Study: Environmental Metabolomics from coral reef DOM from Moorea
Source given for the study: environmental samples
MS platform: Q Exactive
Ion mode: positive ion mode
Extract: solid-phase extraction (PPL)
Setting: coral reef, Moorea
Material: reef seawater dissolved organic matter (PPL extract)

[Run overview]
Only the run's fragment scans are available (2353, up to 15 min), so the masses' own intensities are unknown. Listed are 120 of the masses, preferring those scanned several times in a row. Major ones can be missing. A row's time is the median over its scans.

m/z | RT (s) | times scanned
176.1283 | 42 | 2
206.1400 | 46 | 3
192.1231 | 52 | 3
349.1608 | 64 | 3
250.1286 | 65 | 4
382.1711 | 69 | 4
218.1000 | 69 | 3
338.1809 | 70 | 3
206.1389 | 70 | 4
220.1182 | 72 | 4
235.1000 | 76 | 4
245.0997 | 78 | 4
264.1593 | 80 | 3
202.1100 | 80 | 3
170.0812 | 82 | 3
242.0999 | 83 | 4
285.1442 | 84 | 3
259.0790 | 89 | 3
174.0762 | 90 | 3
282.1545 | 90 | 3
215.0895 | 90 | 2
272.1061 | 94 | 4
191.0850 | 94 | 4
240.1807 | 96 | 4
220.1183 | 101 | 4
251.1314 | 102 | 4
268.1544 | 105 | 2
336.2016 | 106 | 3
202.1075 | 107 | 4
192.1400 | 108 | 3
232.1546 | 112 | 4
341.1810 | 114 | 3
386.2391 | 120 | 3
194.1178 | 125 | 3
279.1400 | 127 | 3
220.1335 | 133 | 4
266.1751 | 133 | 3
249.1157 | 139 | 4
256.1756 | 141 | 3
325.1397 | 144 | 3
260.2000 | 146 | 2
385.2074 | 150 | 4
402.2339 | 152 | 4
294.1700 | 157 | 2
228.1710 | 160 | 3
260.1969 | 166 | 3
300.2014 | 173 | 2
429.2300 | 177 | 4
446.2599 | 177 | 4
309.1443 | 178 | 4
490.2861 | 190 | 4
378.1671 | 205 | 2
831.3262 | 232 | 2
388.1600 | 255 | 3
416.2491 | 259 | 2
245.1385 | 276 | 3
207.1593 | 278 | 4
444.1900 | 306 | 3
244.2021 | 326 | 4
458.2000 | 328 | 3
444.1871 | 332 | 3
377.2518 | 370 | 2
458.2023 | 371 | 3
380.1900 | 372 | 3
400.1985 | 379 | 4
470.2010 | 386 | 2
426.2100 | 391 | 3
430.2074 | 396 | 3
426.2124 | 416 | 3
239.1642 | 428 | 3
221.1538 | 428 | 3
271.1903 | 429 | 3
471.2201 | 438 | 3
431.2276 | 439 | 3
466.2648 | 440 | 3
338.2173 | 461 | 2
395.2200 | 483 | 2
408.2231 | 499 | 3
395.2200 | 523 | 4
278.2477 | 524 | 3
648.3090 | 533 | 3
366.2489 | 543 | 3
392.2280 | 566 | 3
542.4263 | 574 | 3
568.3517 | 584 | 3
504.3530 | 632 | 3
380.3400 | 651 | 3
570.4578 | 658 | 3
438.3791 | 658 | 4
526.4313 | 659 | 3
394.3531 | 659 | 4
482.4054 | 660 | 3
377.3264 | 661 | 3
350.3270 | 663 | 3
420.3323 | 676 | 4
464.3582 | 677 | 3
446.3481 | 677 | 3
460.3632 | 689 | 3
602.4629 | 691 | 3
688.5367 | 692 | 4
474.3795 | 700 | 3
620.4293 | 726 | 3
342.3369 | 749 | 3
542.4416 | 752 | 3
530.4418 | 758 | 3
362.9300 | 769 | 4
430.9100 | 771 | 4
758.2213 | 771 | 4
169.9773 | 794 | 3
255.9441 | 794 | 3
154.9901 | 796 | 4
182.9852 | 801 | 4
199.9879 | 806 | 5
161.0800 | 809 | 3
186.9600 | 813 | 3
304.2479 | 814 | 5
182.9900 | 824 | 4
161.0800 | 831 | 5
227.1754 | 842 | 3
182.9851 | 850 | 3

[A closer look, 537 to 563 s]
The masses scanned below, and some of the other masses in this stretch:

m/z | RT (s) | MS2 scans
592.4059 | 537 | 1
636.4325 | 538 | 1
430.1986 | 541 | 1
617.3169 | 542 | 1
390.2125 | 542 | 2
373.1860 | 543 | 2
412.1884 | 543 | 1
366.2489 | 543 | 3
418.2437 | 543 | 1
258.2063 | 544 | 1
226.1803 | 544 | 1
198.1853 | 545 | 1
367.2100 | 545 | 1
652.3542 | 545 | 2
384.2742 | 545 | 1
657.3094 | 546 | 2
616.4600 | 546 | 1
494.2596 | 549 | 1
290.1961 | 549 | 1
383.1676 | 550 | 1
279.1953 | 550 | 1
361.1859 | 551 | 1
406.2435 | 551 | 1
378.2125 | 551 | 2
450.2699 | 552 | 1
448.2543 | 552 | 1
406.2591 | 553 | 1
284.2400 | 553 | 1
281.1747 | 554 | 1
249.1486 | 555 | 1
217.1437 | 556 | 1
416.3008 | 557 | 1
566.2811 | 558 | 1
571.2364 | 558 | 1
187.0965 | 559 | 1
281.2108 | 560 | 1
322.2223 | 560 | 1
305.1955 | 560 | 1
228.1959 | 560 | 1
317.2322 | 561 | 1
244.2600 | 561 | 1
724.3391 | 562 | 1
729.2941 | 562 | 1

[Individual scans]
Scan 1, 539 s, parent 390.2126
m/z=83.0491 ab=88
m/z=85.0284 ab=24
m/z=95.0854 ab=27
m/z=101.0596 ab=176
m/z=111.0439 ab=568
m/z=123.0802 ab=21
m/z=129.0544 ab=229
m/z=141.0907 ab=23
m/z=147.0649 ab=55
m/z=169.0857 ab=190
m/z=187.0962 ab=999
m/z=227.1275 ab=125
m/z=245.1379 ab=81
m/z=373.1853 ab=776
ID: The ion is C18H32NO8+. Confidence 1.00.
Annotated peaks:
- 373.1853 C18H29O8+ (loss of NH3)
- 245.1379 C12H21O5+ (loss of C6H11NO3)
- 227.1275 C12H19O4+ (loss of C6H13NO4)
- 187.0962 C9H15O4+
- 169.0857 C9H13O3+
- 147.0649 C6H11O4+
- 129.0544 C6H9O3+
- 111.0439 C6H7O2+
- 101.0596 C5H9O2+
- 83.0491 C5H7O+

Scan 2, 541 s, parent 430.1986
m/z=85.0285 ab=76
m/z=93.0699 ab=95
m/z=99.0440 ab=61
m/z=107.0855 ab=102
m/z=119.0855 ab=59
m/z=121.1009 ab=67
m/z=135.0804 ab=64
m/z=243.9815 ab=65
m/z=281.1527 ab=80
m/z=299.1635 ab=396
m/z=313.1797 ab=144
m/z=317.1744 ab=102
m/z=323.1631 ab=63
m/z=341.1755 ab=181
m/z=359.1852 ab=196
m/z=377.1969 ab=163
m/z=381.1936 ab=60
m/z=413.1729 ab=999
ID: Ion C21H33ClNO6+, likely [M+NH4]+ of C21H29ClO6; structure open. Confidence 0.97.
Annotated peaks:
- 413.1729 C21H30ClO6+ (loss of NH3)
- 359.1852 C18H30ClNO4+•
- 341.1755 C18H28ClNO3+•
- 323.1631 C15H28ClO5+ (loss of C6H5NO)
- 317.1744 C19H25O4+
- 313.1797 C20H25O3+
- 299.1635 C19H23O3+
- 281.1527 C19H21O2+
- 135.0804 C9H11O+
- 121.1009 C9H13+
- 119.0855 C9H11+
- 107.0855 C8H11+
- 99.0440 C5H7O2+
- 93.0699 C7H9+
- 85.0285 C4H5O2+

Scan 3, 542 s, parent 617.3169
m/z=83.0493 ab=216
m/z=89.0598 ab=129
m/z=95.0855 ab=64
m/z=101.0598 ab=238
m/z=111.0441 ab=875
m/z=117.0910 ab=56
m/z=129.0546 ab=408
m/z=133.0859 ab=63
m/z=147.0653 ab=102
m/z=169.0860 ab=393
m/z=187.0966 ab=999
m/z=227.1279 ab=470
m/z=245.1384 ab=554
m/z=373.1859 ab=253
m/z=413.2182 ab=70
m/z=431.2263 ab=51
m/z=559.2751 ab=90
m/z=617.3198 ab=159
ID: The ion is C30H49O13+. Confidence 0.97.
Annotated peaks:
- 617.3198 C30H49O13+ (precursor)
- 559.2751 C27H43O12+ (loss of C3H6O)
- 413.2182 C21H33O8+
- 373.1859 C18H29O8+
- 245.1384 C12H21O5+
- 227.1279 C12H19O4+
- 187.0966 C9H15O4+
- 169.0860 C9H13O3+
- 147.0653 C6H11O4+
- 133.0859 C6H13O3+
- 129.0546 C6H9O3+
- 117.0910 C6H13O2+
- 111.0441 C6H7O2+
- 101.0598 C5H9O2+
- 95.0855 C7H11+
- 89.0598 C4H9O2+
- 83.0493 C5H7O+

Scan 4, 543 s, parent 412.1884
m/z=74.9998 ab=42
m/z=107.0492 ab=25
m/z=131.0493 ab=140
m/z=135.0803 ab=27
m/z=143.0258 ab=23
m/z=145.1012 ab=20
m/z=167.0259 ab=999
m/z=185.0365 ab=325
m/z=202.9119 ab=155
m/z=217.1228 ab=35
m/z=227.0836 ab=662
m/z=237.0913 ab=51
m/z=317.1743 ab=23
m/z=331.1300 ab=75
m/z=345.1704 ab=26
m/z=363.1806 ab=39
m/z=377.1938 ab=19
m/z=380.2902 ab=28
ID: Ion C21H31ClNO5+, likely [M+NH4]+ of C21H27ClO5; structure open. Confidence 0.95.
Annotated peaks:
- 331.1300 C16H24ClO5+ (loss of C5H7N)
- 227.0836 C12H16ClO2+ (loss of C9H15NO3)
- 185.0365 C9H10ClO2+
- 167.0259 C9H8ClO+
- 131.0493 C9H7O+
- 74.9998 C3H4Cl+
Candidates for C21H27ClO5 [M+NH4]+, with the chance of each:
- CC(C)(c1ccc(OCC(O)CO)cc1)c1ccc(OCC(O)CCl)cc1 (0.21)
- something else (0.79)

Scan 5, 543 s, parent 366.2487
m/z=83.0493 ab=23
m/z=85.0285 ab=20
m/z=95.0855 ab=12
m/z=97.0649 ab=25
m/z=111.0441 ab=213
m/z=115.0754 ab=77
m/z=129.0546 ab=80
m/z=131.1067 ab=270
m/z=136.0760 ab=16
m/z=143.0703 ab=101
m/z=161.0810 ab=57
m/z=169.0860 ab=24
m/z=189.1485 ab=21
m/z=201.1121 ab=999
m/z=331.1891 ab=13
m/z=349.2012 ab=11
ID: Ion C17H36NO7+, likely [M+NH4]+ of C17H32O7; structure open. Confidence 0.98.
Annotated peaks:
- 201.1121 C10H17O4+
- 161.0810 C7H13O4+
- 143.0703 C7H11O3+
- 131.1067 C7H15O2+
- 129.0546 C6H9O3+
- 115.0754 C6H11O2+
- 111.0441 C6H7O2+

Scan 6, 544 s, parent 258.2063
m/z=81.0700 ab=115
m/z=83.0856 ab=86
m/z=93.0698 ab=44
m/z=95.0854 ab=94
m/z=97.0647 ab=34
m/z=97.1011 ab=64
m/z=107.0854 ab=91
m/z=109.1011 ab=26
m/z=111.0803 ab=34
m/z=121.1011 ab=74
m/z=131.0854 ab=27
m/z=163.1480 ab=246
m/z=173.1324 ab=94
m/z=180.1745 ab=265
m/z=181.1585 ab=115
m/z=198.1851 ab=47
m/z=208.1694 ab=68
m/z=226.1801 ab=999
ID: The ion is C14H28NO3+. Confidence 1.00. Likely class: Fatty Acyls.
Annotated peaks:
- 226.1801 C13H24NO2+ (loss of CH4O)
- 208.1694 C13H22NO+
- 198.1851 C12H24NO+ (loss of C2H4O2)
- 181.1585 C12H21O+ (loss of C2H7NO2)
- 180.1745 C12H22N+ (loss of C2H6O3)
- 173.1324 C13H17+
- 163.1480 C12H19+
- 121.1011 C9H13+
- 107.0854 C8H11+
- 97.1011 C7H13+ (loss of C7H15NO3)
- 95.0854 C7H11+ (loss of C7H17NO3)
- 93.0698 C7H9+
- 83.0856 C6H11+ (loss of C8H17NO3)
- 81.0700 C6H9+ (loss of C8H19NO3)

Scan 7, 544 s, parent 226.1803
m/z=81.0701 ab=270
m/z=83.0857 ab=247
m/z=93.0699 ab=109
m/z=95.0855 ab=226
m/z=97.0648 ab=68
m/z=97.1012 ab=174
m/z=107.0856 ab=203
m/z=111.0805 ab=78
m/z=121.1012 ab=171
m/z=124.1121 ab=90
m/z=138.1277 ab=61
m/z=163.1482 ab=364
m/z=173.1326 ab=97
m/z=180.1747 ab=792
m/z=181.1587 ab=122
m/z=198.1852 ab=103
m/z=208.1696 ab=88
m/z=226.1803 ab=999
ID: Level 3: related to the [M+H-H2O]+ ion of Brassylic acid, O=C(O)CCCCCCCCCCCC(=O)O, with +HN -O (-0.9840 Da). 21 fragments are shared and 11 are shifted. Ion formula C13H24NO2+. Most simply O replaced by NH (such as acid to amide), position undetermined. Treat the relationship as a lead only.
Annotated peaks:
- 226.1803 C13H24NO2+ (precursor)
- 208.1696 C13H22NO+ (loss of H2O)
- 181.1587 C12H21O+ (loss of CH3NO)
- 180.1747 C12H22N+ (loss of CH2O2)
- 173.1326 C13H17+ (loss of 2 H2O + NH3)
- 163.1482 C12H19+ (loss of CH5NO2)
- 138.1277 C9H16N+ (loss of C4H8O2)
- 124.1121 C8H14N+ (loss of C5H10O2)
- 121.1012 C9H13+ (loss of C4H11NO2)
- 111.0805 C7H11O+ (loss of C6H13NO)
- 107.0856 C8H11+ (loss of C5H13NO2)
- 97.1012 C7H13+ (loss of C6H11NO2)
- 97.0648 C6H9O+ (loss of C7H15NO)
- 95.0855 C7H11+ (loss of C6H13NO2)
- 93.0699 C7H9+ (loss of C6H15NO2)
- 83.0857 C6H11+ (loss of C7H13NO2)
- 81.0701 C6H9+ (loss of C7H15NO2)

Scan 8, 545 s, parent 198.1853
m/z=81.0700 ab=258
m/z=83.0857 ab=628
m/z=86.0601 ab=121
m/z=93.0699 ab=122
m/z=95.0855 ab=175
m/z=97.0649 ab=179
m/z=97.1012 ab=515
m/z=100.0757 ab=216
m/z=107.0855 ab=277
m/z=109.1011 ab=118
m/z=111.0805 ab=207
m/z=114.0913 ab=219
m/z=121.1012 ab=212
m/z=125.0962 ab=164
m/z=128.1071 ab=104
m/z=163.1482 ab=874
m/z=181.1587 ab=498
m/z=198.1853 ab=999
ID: The ion is C12H24NO+. Confidence 1.00.
Annotated peaks:
- 198.1853 C12H24NO+ (precursor)
- 181.1587 C12H21O+ (loss of NH3)
- 163.1482 C12H19+ (loss of H2O + NH3)
- 128.1071 C7H14NO+ (loss of C5H10)
- 125.0962 C8H13O+ (loss of C4H11N)
- 121.1012 C9H13+
- 114.0913 C6H12NO+ (loss of C6H12)
- 111.0805 C7H11O+ (loss of C5H13N)
- 109.1011 C8H13+ (loss of C4H11NO)
- 107.0855 C8H11+
- 100.0757 C5H10NO+ (loss of C7H14)
- 97.1012 C7H13+ (loss of C5H11NO)
- 97.0649 C6H9O+ (loss of C6H15N)
- 95.0855 C7H11+ (loss of C5H13NO)
- 93.0699 C7H9+
- 86.0601 C4H8NO+ (loss of C8H16)
- 83.0857 C6H11+ (loss of C6H13NO)
- 81.0700 C6H9+ (loss of C6H15NO)

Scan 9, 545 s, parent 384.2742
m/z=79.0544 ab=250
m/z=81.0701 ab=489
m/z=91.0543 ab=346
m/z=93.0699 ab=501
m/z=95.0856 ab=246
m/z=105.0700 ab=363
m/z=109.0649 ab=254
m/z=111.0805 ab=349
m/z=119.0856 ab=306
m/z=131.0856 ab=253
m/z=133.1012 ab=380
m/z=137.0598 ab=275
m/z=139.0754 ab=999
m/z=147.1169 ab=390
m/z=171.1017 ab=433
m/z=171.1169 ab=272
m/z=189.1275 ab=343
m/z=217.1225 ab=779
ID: Ion C21H38NO5+, likely [M+NH4]+ of C21H34O5; structure open. Confidence 0.88.
Annotated peaks:
- 189.1275 C13H17O+
- 171.1169 C13H15+
- 171.1017 C9H15O3+
- 147.1169 C11H15+
- 139.0754 C8H11O2+
- 137.0598 C8H9O2+
- 133.1012 C10H13+
- 131.0856 C10H11+
- 119.0856 C9H11+
- 111.0805 C7H11O+
- 109.0649 C7H9O+
- 105.0700 C8H9+
- 95.0856 C7H11+
- 93.0699 C7H9+
- 91.0543 C7H7+
- 81.0701 C6H9+
- 79.0544 C6H7+

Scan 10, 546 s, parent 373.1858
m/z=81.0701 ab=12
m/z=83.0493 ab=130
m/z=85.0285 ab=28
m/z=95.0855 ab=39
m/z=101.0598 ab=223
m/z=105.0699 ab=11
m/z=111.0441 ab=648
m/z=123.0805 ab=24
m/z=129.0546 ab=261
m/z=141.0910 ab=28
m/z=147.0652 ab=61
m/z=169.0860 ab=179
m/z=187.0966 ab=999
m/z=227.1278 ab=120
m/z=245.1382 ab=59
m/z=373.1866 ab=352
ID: The ion is C18H29O8+. Confidence 0.96.
Annotated peaks:
- 373.1866 C18H29O8+ (precursor)
- 245.1382 C12H21O5+ (loss of C6H8O3)
- 227.1278 C12H19O4+ (loss of C6H10O4)
- 187.0966 C9H15O4+ (loss of C9H14O4)
- 169.0860 C9H13O3+
- 147.0652 C6H11O4+
- 129.0546 C6H9O3+
- 111.0441 C6H7O2+
- 101.0598 C5H9O2+
- 83.0493 C5H7O+

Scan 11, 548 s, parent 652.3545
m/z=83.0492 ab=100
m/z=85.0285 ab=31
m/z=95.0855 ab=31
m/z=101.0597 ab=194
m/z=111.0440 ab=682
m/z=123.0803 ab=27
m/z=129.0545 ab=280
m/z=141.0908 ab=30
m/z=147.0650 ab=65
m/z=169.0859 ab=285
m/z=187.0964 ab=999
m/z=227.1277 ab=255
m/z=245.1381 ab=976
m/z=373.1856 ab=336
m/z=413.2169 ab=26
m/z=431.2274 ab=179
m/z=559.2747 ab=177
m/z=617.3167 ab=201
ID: Ion C30H54NO14+, likely [M+NH4]+ of C30H50O14; structure open. Confidence 0.92.
Annotated peaks:
- 617.3167 C30H49O13+ (loss of H2O + NH3)
- 559.2747 C27H43O12+
- 431.2274 C21H35O9+
- 373.1856 C18H29O8+
- 245.1381 C12H21O5+
- 227.1277 C12H19O4+
- 187.0964 C9H15O4+
- 169.0859 C9H13O3+
- 147.0650 C6H11O4+
- 129.0545 C6H9O3+
- 111.0440 C6H7O2+
- 101.0597 C5H9O2+
- 83.0492 C5H7O+

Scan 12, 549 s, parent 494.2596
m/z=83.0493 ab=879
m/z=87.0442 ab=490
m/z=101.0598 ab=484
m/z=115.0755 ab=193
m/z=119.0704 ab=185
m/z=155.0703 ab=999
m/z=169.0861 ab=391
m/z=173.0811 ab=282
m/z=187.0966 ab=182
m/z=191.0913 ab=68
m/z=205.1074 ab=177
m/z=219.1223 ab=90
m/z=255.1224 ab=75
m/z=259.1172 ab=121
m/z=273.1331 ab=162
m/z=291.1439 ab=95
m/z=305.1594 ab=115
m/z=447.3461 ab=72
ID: Ion C22H40NO11+, likely [M+NH4]+ of C22H36O11; structure open. Confidence 1.00.
Annotated peaks:
- 305.1594 C14H25O7+ (loss of C8H15NO4)
- 291.1439 C13H23O7+
- 273.1331 C13H21O6+
- 259.1172 C12H19O6+
- 255.1224 C13H19O5+
- 219.1223 C10H19O5+
- 205.1074 C9H17O5+
- 191.0913 C8H15O5+
- 187.0966 C9H15O4+
- 173.0811 C8H13O4+
- 169.0861 C9H13O3+
- 155.0703 C8H11O3+
- 119.0704 C5H11O3+
- 115.0755 C6H11O2+
- 101.0598 C5H9O2+
- 87.0442 C4H7O2+
- 83.0493 C5H7O+

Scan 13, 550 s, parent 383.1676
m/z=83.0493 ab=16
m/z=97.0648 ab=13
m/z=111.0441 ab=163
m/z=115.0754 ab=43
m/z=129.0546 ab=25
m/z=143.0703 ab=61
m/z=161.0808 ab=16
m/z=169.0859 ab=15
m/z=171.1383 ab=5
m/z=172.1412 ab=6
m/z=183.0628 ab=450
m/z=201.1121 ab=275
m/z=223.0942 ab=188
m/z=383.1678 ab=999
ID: Ion C17H28NaO8+, likely [M+Na]+ of C17H28O8; structure open. Confidence 0.99.
Annotated peaks:
- 383.1678 C17H28NaO8+ (precursor)
- 223.0942 C10H16NaO4+ (loss of C7H12O4)
- 201.1121 C10H17O4+ (loss of C7H11NaO4)
- 183.0628 C7H12NaO4+
- 143.0703 C7H11O3+
- 129.0546 C6H9O3+
- 115.0754 C6H11O2+
- 111.0441 C6H7O2+

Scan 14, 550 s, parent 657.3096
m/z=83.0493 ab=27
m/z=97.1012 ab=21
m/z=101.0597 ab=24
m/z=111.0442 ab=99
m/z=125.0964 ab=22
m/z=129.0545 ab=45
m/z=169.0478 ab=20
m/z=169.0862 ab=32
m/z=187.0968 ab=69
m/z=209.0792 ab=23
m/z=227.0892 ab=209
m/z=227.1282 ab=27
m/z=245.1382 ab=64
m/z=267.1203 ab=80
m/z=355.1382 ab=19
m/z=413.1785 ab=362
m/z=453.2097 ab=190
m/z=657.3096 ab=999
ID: Comes out with scan 11, and together they fit one molecule, C30H50O14, as [M+NH4]+ there and [M+Na]+ here. So this ion is probably C30H50NaO14+.
Annotated peaks:
- 657.3096 C30H50NaO14+ (precursor)
- 453.2097 C21H34NaO9+
- 413.1785 C18H30NaO9+
- 355.1382 C17H23O8+
- 267.1203 C12H20NaO5+
- 245.1382 C12H21O5+
- 227.1282 C12H19O4+
- 227.0892 C9H16NaO5+
- 209.0792 C9H14NaO4+
- 187.0968 C9H15O4+
- 169.0862 C9H13O3+
- 169.0478 C6H10NaO4+
- 129.0545 C6H9O3+
- 125.0964 C8H13O+
- 111.0442 C6H7O2+
- 101.0597 C5H9O2+
- 97.1012 C7H13+
- 83.0493 C5H7O+

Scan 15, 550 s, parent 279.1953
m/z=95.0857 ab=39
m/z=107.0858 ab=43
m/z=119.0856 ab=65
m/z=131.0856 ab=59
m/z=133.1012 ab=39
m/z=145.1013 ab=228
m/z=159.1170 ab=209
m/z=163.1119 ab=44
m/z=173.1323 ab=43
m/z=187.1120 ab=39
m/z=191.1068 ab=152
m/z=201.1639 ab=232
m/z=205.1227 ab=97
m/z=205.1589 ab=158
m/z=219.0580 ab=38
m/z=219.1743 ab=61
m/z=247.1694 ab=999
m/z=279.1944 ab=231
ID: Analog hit: Methyl jasmonate | CCC=CCC1C(=O)CCC1CC(=O)OC | [M+H]+ | delta +54.0470 | +C4H6. (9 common, 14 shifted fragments) That gives C17H26O3 ([M+H]+). The scaffold is a hypothesis.
Annotated peaks:
- 279.1944 C17H27O3+ (precursor)
- 247.1694 C16H23O2+ (loss of CH4O)
- 219.1743 C15H23O+ (loss of C2H4O2)
- 205.1589 C14H21O+ (loss of C3H6O2)
- 205.1227 C13H17O2+ (loss of C4H10O)
- 201.1639 C15H21+ (loss of C2H6O3)
- 191.1068 C12H15O2+ (loss of C5H12O)
- 173.1323 C13H17+ (loss of C4H10O3)
- 163.1119 C11H15O+ (loss of C6H12O2)
- 159.1170 C12H15+ (loss of C5H12O3)
- 145.1013 C11H13+ (loss of C6H14O3)
- 133.1012 C10H13+ (loss of C7H14O3)
- 131.0856 C10H11+ (loss of C7H16O3)
- 119.0856 C9H11+ (loss of C8H16O3)
- 107.0858 C8H11+ (loss of C9H16O3)
- 95.0857 C7H11+ (loss of C10H16O3)

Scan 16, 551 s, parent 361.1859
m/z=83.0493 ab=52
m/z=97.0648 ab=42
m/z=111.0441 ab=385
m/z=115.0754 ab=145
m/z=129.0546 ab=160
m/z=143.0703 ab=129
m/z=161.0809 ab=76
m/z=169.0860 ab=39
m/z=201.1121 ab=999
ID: Comes out with scan 13, and together they fit one molecule, C17H28O8, as [M+Na]+ there and [M+H]+ here. So this ion is probably C17H29O8+.
Annotated peaks:
- 201.1121 C10H17O4+ (loss of C7H12O4)
- 161.0809 C7H13O4+
- 143.0703 C7H11O3+
- 129.0546 C6H9O3+
- 115.0754 C6H11O2+
- 111.0441 C6H7O2+
- 97.0648 C6H9O+
- 83.0493 C5H7O+

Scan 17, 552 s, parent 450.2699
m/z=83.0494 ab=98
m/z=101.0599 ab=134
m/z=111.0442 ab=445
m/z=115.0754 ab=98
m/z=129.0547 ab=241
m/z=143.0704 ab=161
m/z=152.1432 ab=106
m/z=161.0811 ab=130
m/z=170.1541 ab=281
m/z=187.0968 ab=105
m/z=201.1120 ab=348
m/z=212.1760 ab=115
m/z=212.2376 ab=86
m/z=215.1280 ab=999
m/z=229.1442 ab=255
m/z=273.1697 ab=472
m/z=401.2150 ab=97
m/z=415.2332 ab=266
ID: The ion is C21H40NO9+. Confidence 1.00.
Annotated peaks:
- 415.2332 C21H35O8+ (loss of H2O + NH3)
- 273.1697 C14H25O5+ (loss of C7H15NO4)
- 229.1442 C12H21O4+
- 215.1280 C11H19O4+
- 212.2376 C14H30N+
- 201.1120 C10H17O4+
- 187.0968 C9H15O4+
- 170.1541 C10H20NO+
- 161.0811 C7H13O4+
- 152.1432 C10H18N+
- 143.0704 C7H11O3+
- 129.0547 C6H9O3+
- 115.0754 C6H11O2+
- 111.0442 C6H7O2+
- 101.0599 C5H9O2+
- 83.0494 C5H7O+

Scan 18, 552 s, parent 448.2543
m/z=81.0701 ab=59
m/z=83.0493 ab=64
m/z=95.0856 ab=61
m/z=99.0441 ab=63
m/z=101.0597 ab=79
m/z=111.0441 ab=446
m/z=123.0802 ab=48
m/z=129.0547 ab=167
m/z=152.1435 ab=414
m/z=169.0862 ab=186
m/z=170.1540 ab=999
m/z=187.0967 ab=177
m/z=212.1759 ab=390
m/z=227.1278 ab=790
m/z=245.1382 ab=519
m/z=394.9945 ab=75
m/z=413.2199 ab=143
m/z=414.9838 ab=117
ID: The ion is C21H38NO9+. Confidence 0.91.
Annotated peaks:
- 245.1382 C12H21O5+
- 227.1278 C12H19O4+
- 187.0967 C9H15O4+
- 170.1540 C10H20NO+
- 169.0862 C9H13O3+
- 152.1435 C10H18N+
- 129.0547 C6H9O3+
- 123.0802 C8H11O+
- 111.0441 C6H7O2+
- 101.0597 C5H9O2+
- 99.0441 C5H7O2+
- 95.0856 C7H11+
- 83.0493 C5H7O+
- 81.0701 C6H9+

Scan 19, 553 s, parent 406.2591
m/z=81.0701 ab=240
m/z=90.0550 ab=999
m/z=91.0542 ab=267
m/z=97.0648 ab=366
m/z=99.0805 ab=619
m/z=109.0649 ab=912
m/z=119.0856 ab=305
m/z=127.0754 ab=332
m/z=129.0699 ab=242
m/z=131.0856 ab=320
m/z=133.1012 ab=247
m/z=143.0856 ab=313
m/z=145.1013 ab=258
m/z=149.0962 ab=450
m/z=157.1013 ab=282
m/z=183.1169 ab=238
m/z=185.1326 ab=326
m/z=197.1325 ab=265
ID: The ion is C23H36NO5+. Confidence 1.00.
Annotated peaks:
- 197.1325 C15H17+
- 185.1326 C14H17+
- 183.1169 C14H15+
- 157.1013 C12H13+
- 149.0962 C10H13O+
- 145.1013 C11H13+
- 143.0856 C11H11+
- 133.1012 C10H13+
- 131.0856 C10H11+
- 129.0699 C10H9+
- 127.0754 C7H11O2+
- 119.0856 C9H11+
- 109.0649 C7H9O+
- 99.0805 C6H11O+
- 97.0648 C6H9O+
- 91.0542 C7H7+
- 90.0550 C3H8NO2+
- 81.0701 C6H9+

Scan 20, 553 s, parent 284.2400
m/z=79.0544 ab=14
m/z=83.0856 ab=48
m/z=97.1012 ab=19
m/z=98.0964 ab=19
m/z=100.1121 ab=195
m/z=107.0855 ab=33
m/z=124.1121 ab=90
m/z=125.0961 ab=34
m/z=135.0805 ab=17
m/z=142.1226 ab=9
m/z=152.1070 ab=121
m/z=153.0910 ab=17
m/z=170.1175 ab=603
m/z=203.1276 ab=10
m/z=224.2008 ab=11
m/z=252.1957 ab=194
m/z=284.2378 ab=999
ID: Low-mass fragments fit 124.1121 C8H14N+, 100.1121 C6H14N+, 83.0856 C6H11+. Formula: undetermined. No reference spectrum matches.

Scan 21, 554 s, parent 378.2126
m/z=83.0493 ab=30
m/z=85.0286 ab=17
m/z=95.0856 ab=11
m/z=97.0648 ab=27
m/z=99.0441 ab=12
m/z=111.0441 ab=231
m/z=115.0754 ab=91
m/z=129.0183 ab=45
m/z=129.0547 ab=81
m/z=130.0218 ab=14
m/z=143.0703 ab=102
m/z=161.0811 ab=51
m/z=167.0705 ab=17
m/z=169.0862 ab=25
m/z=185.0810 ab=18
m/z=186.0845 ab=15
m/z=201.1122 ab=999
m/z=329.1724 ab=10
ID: Elutes with scan 13, and the two masses fit one molecule, C17H28O8, as [M+Na]+ there and [M+NH4]+ here. That would make the ion C17H32NO8+.
Annotated peaks:
- 201.1122 C10H17O4+ (loss of C7H15NO4)
- 161.0811 C7H13O4+
- 143.0703 C7H11O3+
- 129.0547 C6H9O3+
- 129.0183 C5H5O4+
- 115.0754 C6H11O2+
- 111.0441 C6H7O2+

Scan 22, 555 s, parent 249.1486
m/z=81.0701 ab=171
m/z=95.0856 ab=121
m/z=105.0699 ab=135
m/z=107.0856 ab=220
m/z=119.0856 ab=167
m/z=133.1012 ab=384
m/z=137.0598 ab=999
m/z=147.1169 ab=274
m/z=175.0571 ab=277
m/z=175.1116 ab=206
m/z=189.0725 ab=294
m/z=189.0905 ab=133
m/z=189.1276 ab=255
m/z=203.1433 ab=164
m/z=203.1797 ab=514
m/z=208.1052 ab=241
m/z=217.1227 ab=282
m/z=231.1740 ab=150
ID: The ion is C15H21O3+. Confidence 1.00.
Annotated peaks:
- 217.1227 C14H17O2+ (loss of CH4O)
- 203.1433 C14H19O+ (loss of CH2O2)
- 189.1276 C13H17O+ (loss of C2H4O2)
- 189.0905 C12H13O2+ (loss of C3H8O)
- 175.1116 C12H15O+ (loss of C3H6O2)
- 147.1169 C11H15+ (loss of C4H6O3)
- 137.0598 C8H9O2+ (loss of C7H12O)
- 133.1012 C10H13+ (loss of C5H8O3)
- 119.0856 C9H11+ (loss of C6H10O3)
- 107.0856 C8H11+ (loss of C7H10O3)
- 105.0699 C8H9+ (loss of C7H12O3)
- 95.0856 C7H11+ (loss of C8H10O3)
- 81.0701 C6H9+ (loss of C9H12O3)

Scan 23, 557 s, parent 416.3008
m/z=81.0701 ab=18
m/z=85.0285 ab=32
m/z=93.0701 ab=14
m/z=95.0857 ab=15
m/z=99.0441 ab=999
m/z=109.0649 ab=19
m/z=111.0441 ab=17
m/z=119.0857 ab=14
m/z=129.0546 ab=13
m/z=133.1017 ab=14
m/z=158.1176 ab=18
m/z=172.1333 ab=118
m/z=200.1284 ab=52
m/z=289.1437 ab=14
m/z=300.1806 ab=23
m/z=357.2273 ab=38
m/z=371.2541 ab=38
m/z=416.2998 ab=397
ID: The ion is C22H42NO6+. Confidence 0.97.
Annotated peaks:
- 416.2998 C22H42NO6+ (precursor)
- 200.1284 C10H18NO3+
- 172.1333 C9H18NO2+
- 99.0441 C5H7O2+

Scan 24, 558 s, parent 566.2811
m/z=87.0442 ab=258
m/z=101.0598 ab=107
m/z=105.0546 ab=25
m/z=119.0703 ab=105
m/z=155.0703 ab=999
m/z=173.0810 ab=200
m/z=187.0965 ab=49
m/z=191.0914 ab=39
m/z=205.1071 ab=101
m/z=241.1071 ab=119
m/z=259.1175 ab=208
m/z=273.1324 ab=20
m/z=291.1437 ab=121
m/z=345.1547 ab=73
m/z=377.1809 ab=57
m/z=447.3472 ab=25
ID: Ion C25H44NO13+, likely [M+NH4]+ of C25H40O13; structure open. Confidence 0.99.
Annotated peaks:
- 377.1809 C17H29O9+ (loss of C8H15NO4)
- 345.1547 C16H25O8+
- 291.1437 C13H23O7+
- 259.1175 C12H19O6+
- 241.1071 C12H17O5+
- 205.1071 C9H17O5+
- 187.0965 C9H15O4+
- 173.0810 C8H13O4+
- 155.0703 C8H11O3+
- 119.0703 C5H11O3+
- 101.0598 C5H9O2+
- 87.0442 C4H7O2+
Candidates for C25H40O13 [M+NH4]+, with the chance of each:
- COC(=O)CC(C)OC(=O)CC(C)OC(=O)CC(C)OC(=O)CC(C)OC(=O)CC(C)OC(=O)CC(C)O (in silico) (0.16)
- something else (0.84)

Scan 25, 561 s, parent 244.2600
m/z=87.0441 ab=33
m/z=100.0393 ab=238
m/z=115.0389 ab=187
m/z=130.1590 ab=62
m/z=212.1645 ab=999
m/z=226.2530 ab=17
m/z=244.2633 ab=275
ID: Formula: undetermined. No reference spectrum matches.

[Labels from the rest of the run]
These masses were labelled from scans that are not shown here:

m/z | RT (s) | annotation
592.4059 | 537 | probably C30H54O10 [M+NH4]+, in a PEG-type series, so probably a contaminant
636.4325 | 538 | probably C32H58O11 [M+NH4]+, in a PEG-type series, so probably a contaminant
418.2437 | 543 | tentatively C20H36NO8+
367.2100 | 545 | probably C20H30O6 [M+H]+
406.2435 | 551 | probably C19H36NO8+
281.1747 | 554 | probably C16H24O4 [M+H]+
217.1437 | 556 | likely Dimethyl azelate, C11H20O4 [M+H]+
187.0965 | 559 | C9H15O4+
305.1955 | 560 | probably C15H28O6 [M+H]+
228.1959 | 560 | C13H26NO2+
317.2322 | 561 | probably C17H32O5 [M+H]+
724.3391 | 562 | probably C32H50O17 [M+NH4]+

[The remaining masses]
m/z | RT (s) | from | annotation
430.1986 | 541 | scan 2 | probably C21H29ClO6 [M+NH4]+
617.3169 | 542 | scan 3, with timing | probably [M+H-H2O]+ of the molecule that gives 652.3542 (C30H50O14)
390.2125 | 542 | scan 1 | C18H32NO8+
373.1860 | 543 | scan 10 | C18H29O8+
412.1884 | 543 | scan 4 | probably C21H27ClO5 [M+NH4]+
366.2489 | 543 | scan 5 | probably C17H32O7 [M+NH4]+
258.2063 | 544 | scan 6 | C14H28NO3+
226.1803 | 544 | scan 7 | C13H24NO2+
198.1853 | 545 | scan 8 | C12H24NO+
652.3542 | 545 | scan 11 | probably C30H50O14 [M+NH4]+
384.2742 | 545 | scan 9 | probably C21H34O5 [M+NH4]+
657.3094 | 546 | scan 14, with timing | probably [M+Na]+ of the molecule that gives 652.3542 (C30H50O14)
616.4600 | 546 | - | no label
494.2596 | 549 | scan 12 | probably C22H36O11 [M+NH4]+
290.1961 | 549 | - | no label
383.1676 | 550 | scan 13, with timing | probably [M+Na]+ of the molecule that gives 378.2125 (C17H28O8)
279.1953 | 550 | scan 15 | probably C17H26O3 [M+H]+
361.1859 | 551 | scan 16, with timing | probably [M+H]+ of the molecule that gives 378.2125 (C17H28O8)
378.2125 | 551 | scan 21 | probably C17H28O8 [M+NH4]+
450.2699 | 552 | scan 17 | C21H40NO9+
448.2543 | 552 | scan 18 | C21H38NO9+
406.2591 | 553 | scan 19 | C23H36NO5+
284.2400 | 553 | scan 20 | no label
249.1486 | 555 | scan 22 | C15H21O3+
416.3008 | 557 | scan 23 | C22H42NO6+, in a PEG-type series, so probably a contaminant
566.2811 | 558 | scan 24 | probably C25H40O13 [M+NH4]+
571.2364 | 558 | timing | probably [M+Na]+ of the molecule that gives 566.2811 (C25H40O13)
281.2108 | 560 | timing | probably [M+H-2H2O]+ of the molecule that gives 317.2322 (C17H32O5)
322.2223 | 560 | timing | probably [M+NH4]+ of the molecule that gives 305.1955 (C15H28O6)
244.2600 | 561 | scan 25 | no label
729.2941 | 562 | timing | probably [M+Na]+ of the molecule that gives 724.3391 (C32H50O17)

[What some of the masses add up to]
- At 545 s, 3 masses probably come from one molecule, C30H50O14: 652.3542 [M+NH4]+, 657.3094 [M+Na]+ and 617.3169 [M+H-H2O]+.
- At 551 s, 3 masses probably come from one molecule, C17H28O8: 378.2125 [M+NH4]+, 361.1859 [M+H]+ and 383.1676 [M+Na]+.
- At 558 s, 2 masses probably come from one molecule, C25H40O13: 566.2811 [M+NH4]+ and 571.2364 [M+Na]+.
- At 560 s, 2 masses probably come from one molecule, C15H28O6: 305.1955 [M+H]+ and 322.2223 [M+NH4]+.
- At 561 s, 2 masses probably come from one molecule, C17H32O5: 317.2322 [M+H]+ and 281.2108 [M+H-2H2O]+.
- At 562 s, 2 masses probably come from one molecule, C32H50O17: 724.3391 [M+NH4]+ and 729.2941 [M+Na]+.